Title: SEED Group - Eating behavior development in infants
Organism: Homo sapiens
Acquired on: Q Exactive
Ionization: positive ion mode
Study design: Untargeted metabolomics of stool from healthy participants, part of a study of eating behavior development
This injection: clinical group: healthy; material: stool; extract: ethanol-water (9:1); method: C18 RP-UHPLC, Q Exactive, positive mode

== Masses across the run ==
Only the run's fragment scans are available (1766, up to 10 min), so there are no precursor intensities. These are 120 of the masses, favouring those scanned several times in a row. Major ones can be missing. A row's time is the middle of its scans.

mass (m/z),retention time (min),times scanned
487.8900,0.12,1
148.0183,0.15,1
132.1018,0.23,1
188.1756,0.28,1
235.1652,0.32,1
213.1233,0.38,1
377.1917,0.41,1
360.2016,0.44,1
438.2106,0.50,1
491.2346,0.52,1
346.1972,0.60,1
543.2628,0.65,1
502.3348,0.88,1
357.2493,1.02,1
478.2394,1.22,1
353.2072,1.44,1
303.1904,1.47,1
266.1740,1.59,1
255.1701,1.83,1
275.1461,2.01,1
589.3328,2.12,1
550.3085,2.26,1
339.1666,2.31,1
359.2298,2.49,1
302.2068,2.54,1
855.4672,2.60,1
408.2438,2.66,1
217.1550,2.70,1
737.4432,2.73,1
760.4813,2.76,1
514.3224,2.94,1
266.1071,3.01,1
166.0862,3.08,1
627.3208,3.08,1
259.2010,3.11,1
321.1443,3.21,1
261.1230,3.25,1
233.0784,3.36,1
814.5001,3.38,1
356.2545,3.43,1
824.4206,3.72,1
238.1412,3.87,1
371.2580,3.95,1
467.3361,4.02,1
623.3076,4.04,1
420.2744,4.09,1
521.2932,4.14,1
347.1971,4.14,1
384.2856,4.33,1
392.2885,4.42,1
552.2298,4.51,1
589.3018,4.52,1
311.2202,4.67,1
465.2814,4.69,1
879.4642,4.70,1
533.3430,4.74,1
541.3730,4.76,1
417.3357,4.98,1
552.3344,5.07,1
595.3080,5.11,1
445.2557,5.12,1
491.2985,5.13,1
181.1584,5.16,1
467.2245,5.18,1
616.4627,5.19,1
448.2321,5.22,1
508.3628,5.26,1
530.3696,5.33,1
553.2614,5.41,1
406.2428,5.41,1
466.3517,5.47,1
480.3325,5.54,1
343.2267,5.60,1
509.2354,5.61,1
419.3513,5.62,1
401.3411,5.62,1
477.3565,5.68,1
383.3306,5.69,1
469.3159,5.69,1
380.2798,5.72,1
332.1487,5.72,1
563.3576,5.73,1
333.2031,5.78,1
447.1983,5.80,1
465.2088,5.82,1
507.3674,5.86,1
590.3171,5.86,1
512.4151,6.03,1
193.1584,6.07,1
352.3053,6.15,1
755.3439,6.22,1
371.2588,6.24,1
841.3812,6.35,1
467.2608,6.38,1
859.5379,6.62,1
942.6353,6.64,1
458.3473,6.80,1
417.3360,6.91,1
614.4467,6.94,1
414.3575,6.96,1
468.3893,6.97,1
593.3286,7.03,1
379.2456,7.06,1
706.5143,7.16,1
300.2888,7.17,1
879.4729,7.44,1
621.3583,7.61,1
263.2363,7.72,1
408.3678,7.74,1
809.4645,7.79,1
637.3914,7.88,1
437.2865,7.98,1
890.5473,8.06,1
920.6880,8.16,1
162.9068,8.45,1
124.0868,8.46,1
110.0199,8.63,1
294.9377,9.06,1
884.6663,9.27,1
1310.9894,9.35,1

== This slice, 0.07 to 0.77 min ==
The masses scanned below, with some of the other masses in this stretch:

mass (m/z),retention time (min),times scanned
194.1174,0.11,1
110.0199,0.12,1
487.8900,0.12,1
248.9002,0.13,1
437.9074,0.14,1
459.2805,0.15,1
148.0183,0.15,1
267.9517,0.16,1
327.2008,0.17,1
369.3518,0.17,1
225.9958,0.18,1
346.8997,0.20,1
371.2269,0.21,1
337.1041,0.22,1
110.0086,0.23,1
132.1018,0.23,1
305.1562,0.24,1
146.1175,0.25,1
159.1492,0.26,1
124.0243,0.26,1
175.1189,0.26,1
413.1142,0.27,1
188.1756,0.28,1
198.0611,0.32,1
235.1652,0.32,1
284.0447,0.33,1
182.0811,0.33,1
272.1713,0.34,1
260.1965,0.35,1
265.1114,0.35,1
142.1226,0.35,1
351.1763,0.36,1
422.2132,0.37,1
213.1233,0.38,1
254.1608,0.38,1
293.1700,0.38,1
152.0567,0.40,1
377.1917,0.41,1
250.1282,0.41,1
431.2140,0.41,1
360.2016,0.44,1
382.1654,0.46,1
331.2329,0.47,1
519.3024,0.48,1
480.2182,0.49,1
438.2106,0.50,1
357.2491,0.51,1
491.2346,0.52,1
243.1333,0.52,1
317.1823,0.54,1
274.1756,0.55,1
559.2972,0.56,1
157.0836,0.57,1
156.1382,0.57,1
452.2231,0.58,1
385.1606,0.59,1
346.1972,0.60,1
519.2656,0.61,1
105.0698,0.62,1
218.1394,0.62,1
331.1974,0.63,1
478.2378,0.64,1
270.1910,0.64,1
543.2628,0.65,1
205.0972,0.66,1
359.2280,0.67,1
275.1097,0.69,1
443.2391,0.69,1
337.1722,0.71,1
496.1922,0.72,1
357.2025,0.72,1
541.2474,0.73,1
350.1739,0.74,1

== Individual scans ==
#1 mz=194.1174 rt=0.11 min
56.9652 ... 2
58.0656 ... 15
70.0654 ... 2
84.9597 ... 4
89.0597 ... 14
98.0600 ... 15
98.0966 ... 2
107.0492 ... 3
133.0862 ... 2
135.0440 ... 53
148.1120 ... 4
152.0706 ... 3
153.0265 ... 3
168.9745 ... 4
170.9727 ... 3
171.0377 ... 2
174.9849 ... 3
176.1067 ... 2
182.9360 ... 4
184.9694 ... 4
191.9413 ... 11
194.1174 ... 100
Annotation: The ion is C11H16NO2+. (p = 0.99).
Fragment ions: 194.1174 C11H16NO2+ (precursor) | 176.1067 C11H14NO+ (loss of H2O) | 152.0706 C8H10NO2+ (loss of C3H6) | 148.1120 C10H14N+ (loss of CH2O2) | 135.0440 C8H7O2+ (loss of C3H9N) | 107.0492 C7H7O+ (loss of C4H9NO) | 98.0966 C6H12N+ (loss of C5H4O2) | 98.0600 C5H8NO+ (loss of C6H8O) | 70.0654 C4H8N+ | 58.0656 C3H8N+
Ranked candidates for C11H16NO2 [M]+: C[N+](C)(C)CC(=O)c1ccc(O)cc1 (in silico): 0.06 | (4-carboxyphenyl)methyl-trimethylazanium, C[N+](C)(C)Cc1ccc(C(=O)O)cc1: 0.04 | none of these: 0.90

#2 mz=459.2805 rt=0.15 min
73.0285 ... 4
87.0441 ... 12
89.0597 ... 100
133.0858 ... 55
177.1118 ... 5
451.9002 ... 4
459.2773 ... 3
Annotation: Best structure, with high confidence: decaethylene glycol, OCCOCCOCCOCCOCCOCCOCCOCCOCCOCCO (C20H42O11, [M+H]+). (p = 0.92). Class: Organooxygen compounds.
Fragment ions: 459.2773 C20H43O11+ (precursor) | 177.1118 C8H17O4+ from *CCOCCOCCOCCO | 133.0858 C6H13O3+ from *CCOCCOCCO | 89.0597 C4H9O2+ from *CCOCCO | 87.0441 C4H7O2+ | 73.0285 C3H5O2+
Ranked candidates for C20H42O11 [M+H]+: decaethylene glycol, OCCOCCOCCOCCOCCOCCOCCOCCOCCOCCO: 0.92 | none of these: 0.08

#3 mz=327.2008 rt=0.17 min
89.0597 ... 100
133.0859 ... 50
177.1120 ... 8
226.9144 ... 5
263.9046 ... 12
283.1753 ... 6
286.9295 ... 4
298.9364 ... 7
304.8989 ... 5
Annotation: Best structure, with high confidence: heptaethylene glycol, OCCOCCOCCOCCOCCOCCOCCO (C14H30O8, [M+H]+). (p = 0.97). Class: Organooxygen compounds.
Fragment ions: 283.1753 C12H27O7+ (loss of C2H4O) | 177.1120 C8H17O4+ from *CCOCCOCCOCCO | 133.0859 C6H13O3+ from *CCOCCOCCO | 89.0597 C4H9O2+ from *CCOCCO
Ranked candidates for C14H30O8 [M+H]+: heptaethylene glycol, OCCOCCOCCOCCOCCOCCOCCO: 0.97 | none of these: 0.03

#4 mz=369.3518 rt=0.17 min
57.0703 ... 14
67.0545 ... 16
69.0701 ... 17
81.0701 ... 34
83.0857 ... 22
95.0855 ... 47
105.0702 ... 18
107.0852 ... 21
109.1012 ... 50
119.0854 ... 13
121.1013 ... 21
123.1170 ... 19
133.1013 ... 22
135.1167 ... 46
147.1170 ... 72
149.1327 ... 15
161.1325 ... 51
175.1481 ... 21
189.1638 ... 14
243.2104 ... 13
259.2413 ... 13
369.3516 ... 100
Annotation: The ion is C27H45+. (p = 1.00). Class: Steroids and steroid derivatives.
Fragment ions: 369.3516 C27H45+ (precursor) | 259.2413 C19H31+ | 243.2104 C18H27+ | 189.1638 C14H21+ | 175.1481 C13H19+ | 161.1325 C12H17+ | 149.1327 C11H17+ | 147.1170 C11H15+ | 135.1167 C10H15+ | 133.1013 C10H13+ | 123.1170 C9H15+ | 121.1013 C9H13+ | 119.0854 C9H11+ | 109.1012 C8H13+ | 107.0852 C8H11+ | 105.0702 C8H9+ | 95.0855 C7H11+ | 83.0857 C6H11+ | 81.0701 C6H9+ | 69.0701 C5H9+ | 67.0545 C5H7+ | 57.0703 C4H9+

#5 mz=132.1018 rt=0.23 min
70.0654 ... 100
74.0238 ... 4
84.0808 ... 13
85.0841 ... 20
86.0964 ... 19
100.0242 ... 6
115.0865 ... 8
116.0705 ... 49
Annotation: Ion C6H14NO2+, likely [M+H]+ of C6H13NO2; structure open. (p = 0.95). Class: Carboxylic acids and derivatives.
Fragment ions: 116.0705 C5H10NO2+ (loss of CH4) | 86.0964 C5H12N+ (loss of CH2O2) | 84.0808 C5H10N+ (loss of CH4O2) | 74.0238 C2H4NO2+ (loss of C4H10) | 70.0654 C4H8N+ (loss of C2H6O2)
Ranked candidates for C6H13NO2 [M+H]+: Leucine, CC(C)CC(N)C(=O)O: 0.37 | Isoleucine, CCC(C)C(N)C(=O)O: 0.08 | none of these: 0.55

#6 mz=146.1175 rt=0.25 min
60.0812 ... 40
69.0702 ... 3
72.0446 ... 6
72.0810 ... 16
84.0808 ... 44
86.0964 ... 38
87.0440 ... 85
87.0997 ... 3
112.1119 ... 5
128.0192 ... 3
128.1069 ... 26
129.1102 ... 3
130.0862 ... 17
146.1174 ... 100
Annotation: The ion is C7H16NO2+. (p = 1.00).
Fragment ions: 146.1174 C7H16NO2+ (precursor) | 130.0862 C6H12NO2+ (loss of CH4) | 128.1069 C7H14NO+ (loss of H2O) | 87.0440 C4H7O2+ (loss of C3H9N) | 86.0964 C5H12N+ (loss of C2H4O2) | 84.0808 C5H10N+ (loss of C2H6O2) | 72.0810 C4H10N+ (loss of C3H6O2) | 72.0446 C3H6NO+ (loss of C4H10O) | 60.0812 C3H10N+ (loss of C4H6O2)

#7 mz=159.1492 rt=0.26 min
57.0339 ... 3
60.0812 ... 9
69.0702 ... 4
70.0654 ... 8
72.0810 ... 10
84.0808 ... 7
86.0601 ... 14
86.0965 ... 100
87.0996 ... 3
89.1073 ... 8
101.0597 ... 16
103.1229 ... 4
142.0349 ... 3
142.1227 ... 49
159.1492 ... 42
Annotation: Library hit: C3:0 Cadaverine; C8H18N2O; [M+H]+; CCC(=O)NCCCCCN.
Fragment ions: 159.1492 C8H19N2O+ (precursor) | 142.1227 C8H16NO+ (loss of NH3) | 103.1229 C5H15N2+ from *NCCCCCN | 86.0965 C5H12N+ from *CCCCCN | 86.0601 C4H8NO+ from *CNC(=O)CC | 84.0808 C5H10N+ (loss of C3H9NO) | 72.0810 C4H10N+ from *CCCCN | 70.0654 C4H8N+ (loss of C4H11NO) | 69.0702 C5H9+ (loss of C3H10N2O) | 60.0812 C3H10N+ (loss of C5H9NO) | 57.0339 C3H5O+

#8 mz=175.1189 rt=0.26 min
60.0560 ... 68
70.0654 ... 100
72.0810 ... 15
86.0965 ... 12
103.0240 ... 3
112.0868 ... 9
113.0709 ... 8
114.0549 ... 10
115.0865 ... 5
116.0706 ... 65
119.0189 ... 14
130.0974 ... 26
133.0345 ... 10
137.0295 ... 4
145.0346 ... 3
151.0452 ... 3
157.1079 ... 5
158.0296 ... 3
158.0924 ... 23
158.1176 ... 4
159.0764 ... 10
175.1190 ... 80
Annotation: Formula C6H14N4O2, ion [M+H]+. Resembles Arginine (N=C(N)NCCCC(N)C(=O)O) but not peak for peak; possibly an isomer. (Carboxylic acids and derivatives).
Fragment ions: 175.1190 C6H15N4O2+ (precursor) | 158.0924 C6H12N3O2+ (loss of NH3) | 157.1079 C6H13N4O+ (loss of H2O) | 130.0974 C5H12N3O+ (loss of CH3NO) | 116.0706 C5H10NO2+ (loss of CH5N3) | 115.0865 C5H11N2O+ (loss of CH4N2O) | 113.0709 C5H9N2O+ (loss of CH6N2O) | 112.0868 C5H10N3+ (loss of CH5NO2) | 72.0810 C4H10N+ | 70.0654 C4H8N+

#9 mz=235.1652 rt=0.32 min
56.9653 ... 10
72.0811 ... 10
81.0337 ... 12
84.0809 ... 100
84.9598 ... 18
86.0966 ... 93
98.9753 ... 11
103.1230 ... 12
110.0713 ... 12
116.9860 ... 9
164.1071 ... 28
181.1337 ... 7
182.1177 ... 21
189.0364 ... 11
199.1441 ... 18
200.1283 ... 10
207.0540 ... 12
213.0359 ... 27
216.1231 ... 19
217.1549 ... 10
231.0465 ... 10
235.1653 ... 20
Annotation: Ion C10H23N2O4+, likely [M+H]+ of C10H22N2O4; structure open. (p = 0.92).
Fragment ions: 235.1653 C10H23N2O4+ (precursor) | 217.1549 C10H21N2O3+ (loss of H2O) | 200.1283 C10H18NO3+ (loss of H2O + NH3) | 199.1441 C10H19N2O2+ (loss of 2 H2O) | 182.1177 C10H16NO2+ (loss of 2 H2O + NH3) | 181.1337 C10H17N2O+ (loss of 3 H2O) | 164.1071 C10H14NO+ | 103.1230 C5H15N2+ | 86.0966 C5H12N+ | 84.0809 C5H10N+ | 81.0337 C5H5O+ | 72.0811 C4H10N+
Ranked candidates for C10H22N2O4 [M+H]+: 1-(5-aminopentylamino)-3,4,5-trihydroxypentan-2-one, NCCCCCNCC(=O)C(O)C(O)CO: 0.12 | none of these: 0.88

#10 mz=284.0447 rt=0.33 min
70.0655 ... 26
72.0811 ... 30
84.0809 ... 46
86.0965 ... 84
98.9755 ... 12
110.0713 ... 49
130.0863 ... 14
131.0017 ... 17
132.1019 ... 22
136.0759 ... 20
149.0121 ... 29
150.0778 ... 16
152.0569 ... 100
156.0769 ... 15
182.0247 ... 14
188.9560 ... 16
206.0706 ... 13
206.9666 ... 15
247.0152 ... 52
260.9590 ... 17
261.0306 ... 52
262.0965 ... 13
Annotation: Low-mass fragments fit 136.0759 C8H10NO+, 132.1019 C6H14NO2+, 130.0863 C6H12NO2+, 86.0965 C5H12N+, 84.0809 C5H10N+, 72.0811 C4H10N+, 70.0655 C4H8N+. Often a marker: 136.0759 (tyrosine immonium), 86.0965 (leucine or isoleucine immonium), 84.0809 (lysine or pipecolate immonium); isomers are possible.

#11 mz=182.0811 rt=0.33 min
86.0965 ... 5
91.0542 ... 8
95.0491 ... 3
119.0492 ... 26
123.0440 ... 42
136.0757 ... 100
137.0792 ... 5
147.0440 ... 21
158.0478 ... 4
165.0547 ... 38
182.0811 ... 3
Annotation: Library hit: Tyrosine; C9H11NO3; [M+H]+; NC(Cc1ccc(O)cc1)C(=O)O. Belongs to Carboxylic acids and derivatives.
Fragment ions: 182.0811 C9H12NO3+ (precursor) | 165.0547 C9H9O3+ (loss of NH3) | 147.0440 C9H7O2+ (loss of H2O + NH3) | 136.0757 C8H10NO+ (loss of CH2O2) | 123.0440 C7H7O2+ (loss of C2H5NO) | 119.0492 C8H7O+ (loss of CH5NO2) | 95.0491 C6H7O+ (loss of C3H5NO2) | 91.0542 C7H7+ (loss of C2H5NO3)

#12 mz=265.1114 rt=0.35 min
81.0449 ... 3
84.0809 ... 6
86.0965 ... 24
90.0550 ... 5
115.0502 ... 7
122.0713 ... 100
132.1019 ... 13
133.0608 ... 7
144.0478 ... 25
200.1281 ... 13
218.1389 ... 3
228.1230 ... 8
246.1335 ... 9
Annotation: The ion is C12H17N4OS+. (p = 1.00). Class: Diazines.
Fragment ions: 144.0478 C6H10NOS+ | 122.0713 C6H8N3+ | 86.0965 C5H12N+ | 84.0809 C5H10N+

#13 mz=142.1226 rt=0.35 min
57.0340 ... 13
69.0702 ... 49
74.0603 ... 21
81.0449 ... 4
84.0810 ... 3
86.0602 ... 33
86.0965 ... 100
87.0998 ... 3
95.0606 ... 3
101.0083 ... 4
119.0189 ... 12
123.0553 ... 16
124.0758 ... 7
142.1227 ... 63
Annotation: The ion is C8H16NO+. (p = 0.99).
Fragment ions: 142.1227 C8H16NO+ (precursor) | 86.0965 C5H12N+ (loss of C3H4O) | 86.0602 C4H8NO+ (loss of C4H8) | 74.0603 C3H8NO+ (loss of C5H8) | 69.0702 C5H9+ (loss of C3H7NO) | 57.0340 C3H5O+ (loss of C5H11N)

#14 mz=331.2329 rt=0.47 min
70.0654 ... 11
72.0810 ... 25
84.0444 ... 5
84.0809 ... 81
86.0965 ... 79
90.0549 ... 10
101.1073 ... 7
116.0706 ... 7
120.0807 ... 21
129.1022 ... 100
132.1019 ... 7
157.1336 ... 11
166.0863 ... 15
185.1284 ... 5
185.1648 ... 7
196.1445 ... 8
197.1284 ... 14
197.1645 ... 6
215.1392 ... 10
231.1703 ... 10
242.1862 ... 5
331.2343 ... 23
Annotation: Tentatively Lys-Ala-Leu, CC(C)CC(NC(=O)C(C)NC(=O)C(N)CCCCN)C(=O)O or a related isomer (C15H30N4O4, [M+H]+). (p = 0.52). Class: Polypeptides.
Fragment ions: 331.2343 C15H31N4O4+ (precursor) | 242.1862 C12H24N3O2+ (loss of C3H7NO2) | 231.1703 C11H23N2O3+ | 215.1392 C10H19N2O3+ | 197.1645 C11H21N2O+ | 197.1284 C10H17N2O2+ | 196.1445 C10H18N3O+ | 185.1648 C10H21N2O+ | 185.1284 C9H17N2O2+ | 166.0863 C9H12NO2+ | 157.1336 C8H17N2O+ | 132.1019 C6H14NO2+ | 129.1022 C6H13N2O+ | 120.0807 C8H10N+ | 116.0706 C5H10NO2+ | 101.1073 C5H13N2+ | 90.0549 C3H8NO2+ | 86.0965 C5H12N+ | 84.0809 C5H10N+ | 84.0444 C4H6NO+ | 72.0810 C4H10N+ | 70.0654 C4H8N+

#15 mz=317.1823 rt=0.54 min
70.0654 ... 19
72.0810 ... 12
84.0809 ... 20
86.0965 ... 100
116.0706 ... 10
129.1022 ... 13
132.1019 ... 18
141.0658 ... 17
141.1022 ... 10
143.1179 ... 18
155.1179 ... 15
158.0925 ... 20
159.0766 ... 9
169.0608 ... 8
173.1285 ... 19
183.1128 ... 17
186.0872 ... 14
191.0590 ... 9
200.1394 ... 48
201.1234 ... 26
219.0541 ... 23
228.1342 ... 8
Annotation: Ion C13H25N4O5+, likely [M+H]+ of C13H24N4O5; structure open. (p = 0.95).
Fragment ions: 228.1342 C10H18N3O3+ (loss of C3H7NO2) | 201.1234 C9H17N2O3+ | 200.1394 C9H18N3O2+ | 186.0872 C7H12N3O3+ | 183.1128 C9H15N2O2+ | 173.1285 C8H17N2O2+ | 169.0608 C7H9N2O3+ | 159.0766 C6H11N2O3+ | 158.0925 C6H12N3O2+ | 155.1179 C8H15N2O+ | 143.1179 C7H15N2O+ | 141.1022 C7H13N2O+ | 141.0658 C6H9N2O2+ | 132.1019 C6H14NO2+ | 129.1022 C6H13N2O+ | 116.0706 C5H10NO2+ | 86.0965 C5H12N+ | 84.0809 C5H10N+ | 72.0810 C4H10N+ | 70.0654 C4H8N+

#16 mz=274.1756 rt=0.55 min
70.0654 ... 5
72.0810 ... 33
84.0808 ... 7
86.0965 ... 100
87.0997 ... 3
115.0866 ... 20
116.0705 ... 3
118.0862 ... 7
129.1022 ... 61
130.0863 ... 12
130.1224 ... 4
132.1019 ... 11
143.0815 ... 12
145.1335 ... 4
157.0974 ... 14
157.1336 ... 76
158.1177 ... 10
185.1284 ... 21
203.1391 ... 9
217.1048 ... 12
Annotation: Ion C12H24N3O4+, likely [M+H]+ of C12H23N3O4; structure open. (p = 0.95). Class: Polypeptides.
Fragment ions: 203.1391 C9H19N2O3+ (loss of C3H5NO) | 185.1284 C9H17N2O2+ (loss of C3H7NO2) | 158.1177 C8H16NO2+ | 157.1336 C8H17N2O+ | 157.0974 C7H13N2O2+ | 143.0815 C6H11N2O2+ | 132.1019 C6H14NO2+ | 130.1224 C7H16NO+ | 130.0863 C6H12NO2+ | 129.1022 C6H13N2O+ | 118.0862 C5H12NO2+ | 115.0866 C5H11N2O+ | 86.0965 C5H12N+ | 84.0808 C5H10N+ | 72.0810 C4H10N+ | 70.0654 C4H8N+
Ranked candidates for C12H23N3O4 [M+H]+: Ile-Ala-Ala, CCC(C)C(N)C(=O)NC(C)C(=O)NC(C)C(=O)O: 0.15 | Leu-Ala-Ala, CC(C)CC(N)C(=O)NC(C)C(=O)NC(C)C(=O)O: 0.11 | none of these: 0.74

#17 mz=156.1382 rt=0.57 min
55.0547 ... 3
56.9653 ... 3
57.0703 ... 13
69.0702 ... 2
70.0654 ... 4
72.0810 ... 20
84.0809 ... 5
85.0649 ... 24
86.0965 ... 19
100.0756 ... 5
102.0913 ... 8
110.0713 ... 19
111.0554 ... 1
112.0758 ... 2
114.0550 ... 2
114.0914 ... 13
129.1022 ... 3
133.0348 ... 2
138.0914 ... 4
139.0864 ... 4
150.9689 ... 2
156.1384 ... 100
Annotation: The ion is C9H18NO+. (p = 1.00).
Fragment ions: 156.1384 C9H18NO+ (precursor) | 114.0914 C6H12NO+ (loss of C3H6) | 112.0758 C6H10NO+ (loss of C3H8) | 102.0913 C5H12NO+ (loss of C4H6) | 100.0756 C5H10NO+ (loss of C4H8) | 86.0965 C5H12N+ (loss of C4H6O) | 85.0649 C5H9O+ (loss of C4H9N) | 84.0809 C5H10N+ (loss of C4H8O) | 72.0810 C4H10N+ (loss of C5H8O) | 70.0654 C4H8N+ (loss of C5H10O) | 69.0702 C5H9+ (loss of C4H9NO) | 57.0703 C4H9+ (loss of C5H9NO) | 55.0547 C4H7+

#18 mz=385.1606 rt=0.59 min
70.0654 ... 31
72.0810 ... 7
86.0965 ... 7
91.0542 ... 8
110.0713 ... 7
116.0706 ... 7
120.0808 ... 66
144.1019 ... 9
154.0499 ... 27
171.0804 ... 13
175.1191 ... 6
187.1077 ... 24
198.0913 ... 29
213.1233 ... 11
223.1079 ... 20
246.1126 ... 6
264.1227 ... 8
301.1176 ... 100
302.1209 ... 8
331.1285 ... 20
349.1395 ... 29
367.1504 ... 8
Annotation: Ion C17H25N2O8+, likely [M+H]+ of C17H24N2O8; structure open. (p = 0.96). Class: Carboxylic acids and derivatives.
Fragment ions: 367.1504 C17H23N2O7+ (loss of H2O) | 349.1395 C17H21N2O6+ (loss of 2 H2O) | 331.1285 C17H19N2O5+ (loss of 3 H2O) | 301.1176 C16H17N2O4+ | 264.1227 C14H18NO4+ | 246.1126 C14H16NO3+ | 223.1079 C11H15N2O3+ | 213.1233 C10H17N2O3+ | 198.0913 C13H12NO+ | 187.1077 C8H15N2O3+ | 171.0804 C12H11O+ | 154.0499 C7H8NO3+ | 144.1019 C7H14NO2+ | 120.0808 C8H10N+ | 116.0706 C5H10NO2+ | 91.0542 C7H7+ | 86.0965 C5H12N+ | 72.0810 C4H10N+ | 70.0654 C4H8N+
Ranked candidates for C17H24N2O8 [M+H]+: O=C(O)CNC(=O)C(Cc1ccccc1)NCC(=O)C(O)C(O)C(O)CO (in silico): 0.09 | O=C(O)CNC(=O)C(Cc1ccccc1)NCC1(O)OC(CO)C(O)C1O (in silico): 0.06 | none of these: 0.85

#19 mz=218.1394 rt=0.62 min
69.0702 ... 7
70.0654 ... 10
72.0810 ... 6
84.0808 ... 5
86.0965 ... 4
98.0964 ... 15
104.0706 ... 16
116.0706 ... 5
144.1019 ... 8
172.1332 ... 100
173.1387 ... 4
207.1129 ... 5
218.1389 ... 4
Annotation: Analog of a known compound (CCC(C)C(NC(C)C(O)O)C(=O)O); mass difference +12.0000, +C. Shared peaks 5, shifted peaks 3. Ion C10H20NO4+, neutral C10H19NO4. The link is tentative.
Fragment ions: 218.1389 C10H20NO4+ (precursor) | 172.1332 C9H18NO2+ (loss of CH2O2) | 144.1019 C7H14NO2+ (loss of C3H6O2) | 98.0964 C6H12N+ | 86.0965 C5H12N+

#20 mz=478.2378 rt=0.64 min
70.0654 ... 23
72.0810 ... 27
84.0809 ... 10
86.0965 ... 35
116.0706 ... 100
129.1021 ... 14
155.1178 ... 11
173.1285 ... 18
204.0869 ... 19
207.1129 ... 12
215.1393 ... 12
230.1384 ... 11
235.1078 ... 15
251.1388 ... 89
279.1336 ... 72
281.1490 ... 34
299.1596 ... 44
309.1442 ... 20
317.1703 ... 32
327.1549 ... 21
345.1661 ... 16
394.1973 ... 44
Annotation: Ion C20H36N3O10+, likely [M+H]+ of C20H35N3O10; structure open. (p = 0.79).
Fragment ions: 394.1973 C19H28N3O6+ | 345.1661 C15H25N2O7+ | 327.1549 C15H23N2O6+ | 317.1703 C14H25N2O6+ | 299.1596 C14H23N2O5+ | 281.1490 C14H21N2O4+ | 251.1388 C13H19N2O3+ | 235.1078 C12H15N2O3+ | 230.1384 C11H20NO4+ | 215.1393 C10H19N2O3+ | 207.1129 C11H15N2O2+ | 204.0869 C8H14NO5+ | 173.1285 C8H17N2O2+ | 155.1178 C8H15N2O+ | 129.1021 C6H13N2O+ | 116.0706 C5H10NO2+ | 86.0965 C5H12N+ | 84.0809 C5H10N+ | 72.0810 C4H10N+ | 70.0654 C4H8N+
Ranked candidates for C20H35N3O10 [M+H]+: CC(C)CC(NC(=O)C(CO)NCC(=O)C(O)C(O)C(O)CO)C(=O)N1CCCC1C(=O)O (in silico): 0.07 | CCC(C)C(NC(=O)C(CO)NCC(=O)C(O)C(O)C(O)CO)C(=O)N1CCCC1C(=O)O (in silico): 0.03 | none of these: 0.90

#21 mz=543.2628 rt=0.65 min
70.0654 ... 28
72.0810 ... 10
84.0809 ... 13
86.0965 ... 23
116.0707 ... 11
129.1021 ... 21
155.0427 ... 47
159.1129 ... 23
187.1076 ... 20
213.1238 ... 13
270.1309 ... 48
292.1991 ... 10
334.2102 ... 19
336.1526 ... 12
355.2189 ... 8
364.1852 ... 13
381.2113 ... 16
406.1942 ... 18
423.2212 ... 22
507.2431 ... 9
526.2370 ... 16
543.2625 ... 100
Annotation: Ion C22H40N4NaO10+, likely [M+Na]+ of C22H40N4O10; structure open. (p = 0.97). Class: Carboxylic acids and derivatives.
Fragment ions: 543.2625 C22H40N4NaO10+ (precursor) | 526.2370 C22H37N3NaO10+ (loss of NH3) | 406.1942 C18H29N3NaO6+ | 364.1852 C16H27N3NaO5+ | 336.1526 C14H23N3NaO5+ | 334.2102 C16H29N3NaO3+ | 292.1991 C14H27N3NaO2+ | 213.1238 C10H17N2O3+ | 187.1076 C8H15N2O3+ | 159.1129 C7H15N2O2+ | 155.0427 C4H8N2NaO3+ | 129.1021 C6H13N2O+ | 116.0707 C5H10NO2+ | 86.0965 C5H12N+ | 84.0809 C5H10N+ | 72.0810 C4H10N+ | 70.0654 C4H8N+

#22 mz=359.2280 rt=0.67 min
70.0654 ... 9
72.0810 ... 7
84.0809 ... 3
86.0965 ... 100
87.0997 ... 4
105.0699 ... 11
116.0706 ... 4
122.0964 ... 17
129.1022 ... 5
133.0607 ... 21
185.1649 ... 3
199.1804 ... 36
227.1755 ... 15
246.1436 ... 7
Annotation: Ion C16H31N4O5+, likely [M+H]+ of C16H30N4O5; structure open. (p = 0.95). Class: Polypeptides.
Fragment ions: 246.1436 C10H20N3O4+ | 227.1755 C12H23N2O2+ | 199.1804 C11H23N2O+ | 133.0607 C4H9N2O3+ | 129.1022 C6H13N2O+ | 122.0964 C8H12N+ | 105.0699 C8H9+ | 86.0965 C5H12N+ | 72.0810 C4H10N+ | 70.0654 C4H8N+

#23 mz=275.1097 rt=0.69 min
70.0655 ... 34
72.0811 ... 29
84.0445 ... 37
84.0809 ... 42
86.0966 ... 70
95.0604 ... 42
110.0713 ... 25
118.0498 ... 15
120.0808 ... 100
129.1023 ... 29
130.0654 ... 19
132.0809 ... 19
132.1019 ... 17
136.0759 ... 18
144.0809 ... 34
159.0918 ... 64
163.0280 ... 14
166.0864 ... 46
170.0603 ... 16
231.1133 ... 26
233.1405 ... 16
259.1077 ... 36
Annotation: Low-mass fragments fit 132.1019 C6H14NO2+, 129.1023 C6H13N2O+, 120.0808 C8H10N+, 118.0498 C4H8NO3+, 95.0604 C5H7N2+, 86.0966 C5H12N+, 84.0809 C5H10N+, 84.0445 C4H6NO+, 72.0811 C4H10N+, 70.0655 C4H8N+. Often a marker: 120.0808 (phenylalanine immonium), 86.0966 (leucine or isoleucine immonium), 84.0809 (lysine or pipecolate immonium); isomers are possible.

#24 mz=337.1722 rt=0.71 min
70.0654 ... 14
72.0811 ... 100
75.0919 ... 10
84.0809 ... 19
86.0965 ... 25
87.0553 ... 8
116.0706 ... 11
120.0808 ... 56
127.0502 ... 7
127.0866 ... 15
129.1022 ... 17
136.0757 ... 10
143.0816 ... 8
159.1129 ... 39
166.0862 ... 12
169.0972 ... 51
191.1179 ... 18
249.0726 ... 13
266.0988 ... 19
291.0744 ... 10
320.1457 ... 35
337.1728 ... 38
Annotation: Ion formula probably C13H29N4O2S2+. (p = 0.69).
Fragment ions: 337.1728 C13H29N4O2S2+ (precursor) | 320.1457 C13H26N3O2S2+ (loss of NH3) | 266.0988 C9H20N3O2S2+ (loss of C4H9N) | 249.0726 C9H17N2O2S2+ (loss of C4H12N2) | 169.0972 C8H13N2O2+ | 166.0862 C9H12NO2+ | 159.1129 C7H15N2O2+ | 143.0816 C6H11N2O2+ | 136.0757 C8H10NO+ | 129.1022 C6H13N2O+ | 127.0866 C6H11N2O+ | 127.0502 C5H7N2O2+ | 120.0808 C8H10N+ | 116.0706 C5H10NO2+ | 87.0553 C3H7N2O+ | 86.0965 C5H12N+ | 84.0809 C5H10N+ | 75.0919 C3H11N2+ | 72.0811 C4H10N+ | 70.0654 C4H8N+
Ranked candidates for C13H28N4O2S2 [M+H]+: CSSCC(NC(C)=O)C(=O)NCCCNCCCCN (in silico): 0.17 | none of these: 0.83

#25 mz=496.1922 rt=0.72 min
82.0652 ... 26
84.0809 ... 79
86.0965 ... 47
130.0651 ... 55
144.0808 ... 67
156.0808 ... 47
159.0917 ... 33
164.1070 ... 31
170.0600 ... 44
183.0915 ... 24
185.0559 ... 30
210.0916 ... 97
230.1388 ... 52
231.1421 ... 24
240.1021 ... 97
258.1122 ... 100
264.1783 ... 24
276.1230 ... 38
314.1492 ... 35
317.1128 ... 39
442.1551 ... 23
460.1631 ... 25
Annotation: Ion C22H30N3O10+, likely [M+H]+ of C22H29N3O10; structure open. (p = 0.94).
Fragment ions: 317.1128 C16H17N2O5+ | 314.1492 C17H20N3O3+ | 276.1230 C15H18NO4+ | 258.1122 C15H16NO3+ | 240.1021 C15H14NO2+ | 230.1388 C11H20NO4+ | 210.0916 C14H12NO+ | 185.0559 C7H9N2O4+ | 183.0915 C12H11N2+ | 170.0600 C11H8NO+ | 164.1070 C10H14NO+ | 159.0917 C10H11N2+ | 156.0808 C11H10N+ | 144.0808 C10H10N+ | 130.0651 C9H8N+ | 86.0965 C5H12N+ | 84.0809 C5H10N+ | 82.0652 C5H8N+
Ranked candidates for C22H29N3O10 [M+H]+: NC(Cc1cn(C2OC(CO)C(O)C(O)C2O)c2ccccc12)C(=O)NC(CCC(=O)O)C(=O)O (in silico): 0.11 | none of these: 0.89

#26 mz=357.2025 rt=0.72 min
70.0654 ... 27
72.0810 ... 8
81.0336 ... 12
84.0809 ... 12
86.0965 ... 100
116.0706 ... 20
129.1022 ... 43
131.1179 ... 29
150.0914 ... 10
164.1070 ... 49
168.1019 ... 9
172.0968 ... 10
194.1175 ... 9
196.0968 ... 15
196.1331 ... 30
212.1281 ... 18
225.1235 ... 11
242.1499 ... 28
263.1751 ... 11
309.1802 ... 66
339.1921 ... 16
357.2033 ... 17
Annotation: Ion formula probably C17H29N2O6+. (p = 0.67).
Fragment ions: 357.2033 C17H29N2O6+ (precursor) | 339.1921 C17H27N2O5+ (loss of H2O) | 309.1802 C16H25N2O4+ (loss of CH4O2) | 263.1751 C15H23N2O2+ (loss of C2H6O4) | 225.1235 C11H17N2O3+ | 212.1281 C11H18NO3+ | 196.1331 C11H18NO2+ | 196.0968 C10H14NO3+ | 194.1175 C11H16NO2+ | 172.0968 C8H14NO3+ | 168.1019 C9H14NO2+ | 164.1070 C10H14NO+ | 150.0914 C9H12NO+ | 131.1179 C6H15N2O+ | 129.1022 C6H13N2O+ | 116.0706 C5H10NO2+ | 86.0965 C5H12N+ | 84.0809 C5H10N+ | 81.0336 C5H5O+ | 72.0810 C4H10N+ | 70.0654 C4H8N+

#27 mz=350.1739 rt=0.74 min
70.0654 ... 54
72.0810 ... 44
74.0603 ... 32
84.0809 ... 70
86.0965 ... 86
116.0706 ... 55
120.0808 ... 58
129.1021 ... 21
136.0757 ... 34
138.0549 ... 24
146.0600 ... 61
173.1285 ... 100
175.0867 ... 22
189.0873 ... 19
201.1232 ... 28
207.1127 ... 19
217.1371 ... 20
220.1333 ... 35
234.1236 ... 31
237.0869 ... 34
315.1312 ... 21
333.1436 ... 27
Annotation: Ion formula probably C14H28N3O5S+. (p = 0.55).
Fragment ions: 234.1236 C12H16N3O2+ | 220.1333 C13H18NO2+ | 217.1371 C10H21N2OS+ | 207.1127 C11H15N2O2+ | 201.1232 C9H17N2O3+ | 189.0873 C7H13N2O4+ | 175.0867 C10H11N2O+ | 173.1285 C8H17N2O2+ | 146.0600 C9H8NO+ | 138.0549 C7H8NO2+ | 136.0757 C8H10NO+ | 129.1021 C6H13N2O+ | 120.0808 C8H10N+ | 116.0706 C5H10NO2+ | 86.0965 C5H12N+ | 84.0809 C5H10N+ | 74.0603 C3H8NO+ | 72.0810 C4H10N+ | 70.0654 C4H8N+
Ranked candidates for C14H27N3O5S [M+H]+: Leu-Ser-Met, CSCCC(NC(=O)C(CO)NC(=O)C(N)CC(C)C)C(=O)O: 0.22 | Ser-Leu-Met, CSCCC(NC(=O)C(CC(C)C)NC(=O)C(N)CO)C(=O)O: 0.08 | Ser-Ile-Met, CCC(C)C(NC(=O)C(N)CO)C(=O)NC(CCSC)C(=O)O: 0.06 | Ile-Ser-Met, CCC(C)C(N)C(=O)NC(CO)C(=O)NC(CCSC)C(=O)O: 0.05 | none of these: 0.59

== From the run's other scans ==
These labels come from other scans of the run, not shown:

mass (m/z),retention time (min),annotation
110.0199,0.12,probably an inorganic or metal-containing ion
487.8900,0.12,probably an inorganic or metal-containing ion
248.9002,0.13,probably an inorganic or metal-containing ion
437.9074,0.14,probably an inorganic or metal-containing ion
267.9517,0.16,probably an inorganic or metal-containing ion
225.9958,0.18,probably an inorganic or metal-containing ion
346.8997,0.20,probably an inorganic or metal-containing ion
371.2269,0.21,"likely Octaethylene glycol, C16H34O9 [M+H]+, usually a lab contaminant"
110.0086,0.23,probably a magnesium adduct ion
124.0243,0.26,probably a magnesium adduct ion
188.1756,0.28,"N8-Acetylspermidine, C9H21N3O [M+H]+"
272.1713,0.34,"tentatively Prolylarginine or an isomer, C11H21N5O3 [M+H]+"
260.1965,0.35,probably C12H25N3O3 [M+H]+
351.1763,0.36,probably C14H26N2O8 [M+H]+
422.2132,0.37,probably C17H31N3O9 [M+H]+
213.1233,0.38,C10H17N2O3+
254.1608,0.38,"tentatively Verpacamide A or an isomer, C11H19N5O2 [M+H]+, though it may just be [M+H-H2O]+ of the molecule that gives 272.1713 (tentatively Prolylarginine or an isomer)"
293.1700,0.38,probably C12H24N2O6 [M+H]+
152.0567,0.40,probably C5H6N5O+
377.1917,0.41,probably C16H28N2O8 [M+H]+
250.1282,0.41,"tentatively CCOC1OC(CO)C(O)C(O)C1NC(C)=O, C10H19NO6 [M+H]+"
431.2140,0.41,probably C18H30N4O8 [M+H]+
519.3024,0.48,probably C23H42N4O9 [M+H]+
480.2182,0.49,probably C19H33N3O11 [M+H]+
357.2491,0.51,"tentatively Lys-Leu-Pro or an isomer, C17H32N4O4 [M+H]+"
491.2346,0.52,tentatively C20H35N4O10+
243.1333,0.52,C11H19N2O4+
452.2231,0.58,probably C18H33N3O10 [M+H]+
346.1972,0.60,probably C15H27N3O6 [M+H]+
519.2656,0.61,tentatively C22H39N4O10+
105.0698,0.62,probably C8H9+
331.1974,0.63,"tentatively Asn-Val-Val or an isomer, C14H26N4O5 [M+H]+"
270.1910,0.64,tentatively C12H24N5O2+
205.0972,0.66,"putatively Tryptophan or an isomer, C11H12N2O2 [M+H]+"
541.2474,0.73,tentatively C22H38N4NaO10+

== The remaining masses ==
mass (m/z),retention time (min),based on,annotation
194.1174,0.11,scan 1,C11H16NO2+
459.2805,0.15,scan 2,"decaethylene glycol, C20H42O11 [M+H]+, usually a lab contaminant"
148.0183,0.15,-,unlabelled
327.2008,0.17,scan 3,"heptaethylene glycol, C14H30O8 [M+H]+, usually a lab contaminant"
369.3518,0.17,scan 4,C27H45+
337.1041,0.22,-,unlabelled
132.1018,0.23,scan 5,probably C6H13NO2 [M+H]+
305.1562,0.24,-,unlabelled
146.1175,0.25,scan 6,C7H16NO2+
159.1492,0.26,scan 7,"putatively C3:0 Cadaverine, C8H18N2O [M+H]+"
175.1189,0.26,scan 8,"tentatively Arginine or an isomer, C6H14N4O2 [M+H]+"
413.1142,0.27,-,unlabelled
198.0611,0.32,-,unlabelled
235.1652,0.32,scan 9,probably C10H22N2O4 [M+H]+
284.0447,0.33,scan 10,unlabelled
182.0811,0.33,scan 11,"putatively Tyrosine, C9H11NO3 [M+H]+"
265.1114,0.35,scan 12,C12H17N4OS+
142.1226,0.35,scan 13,C8H16NO+
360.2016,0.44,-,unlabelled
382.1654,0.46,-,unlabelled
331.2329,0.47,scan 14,"tentatively Lys-Ala-Leu or an isomer, C15H30N4O4 [M+H]+"
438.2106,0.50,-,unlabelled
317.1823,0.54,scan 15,probably C13H24N4O5 [M+H]+
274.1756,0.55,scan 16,probably C12H23N3O4 [M+H]+
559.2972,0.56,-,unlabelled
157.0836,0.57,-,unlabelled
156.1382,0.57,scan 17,C9H18NO+
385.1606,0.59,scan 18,probably C17H24N2O8 [M+H]+
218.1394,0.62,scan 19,C10H20NO4+
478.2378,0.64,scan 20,probably C20H35N3O10 [M+H]+
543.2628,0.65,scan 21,probably C22H40N4O10 [M+Na]+
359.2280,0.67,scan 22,probably C16H30N4O5 [M+H]+
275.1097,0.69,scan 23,unlabelled
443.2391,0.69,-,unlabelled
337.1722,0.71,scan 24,tentatively C13H29N4O2S2+
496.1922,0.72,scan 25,probably C22H29N3O10 [M+H]+
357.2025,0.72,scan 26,tentatively C17H29N2O6+
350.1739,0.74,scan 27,tentatively C14H28N3O5S+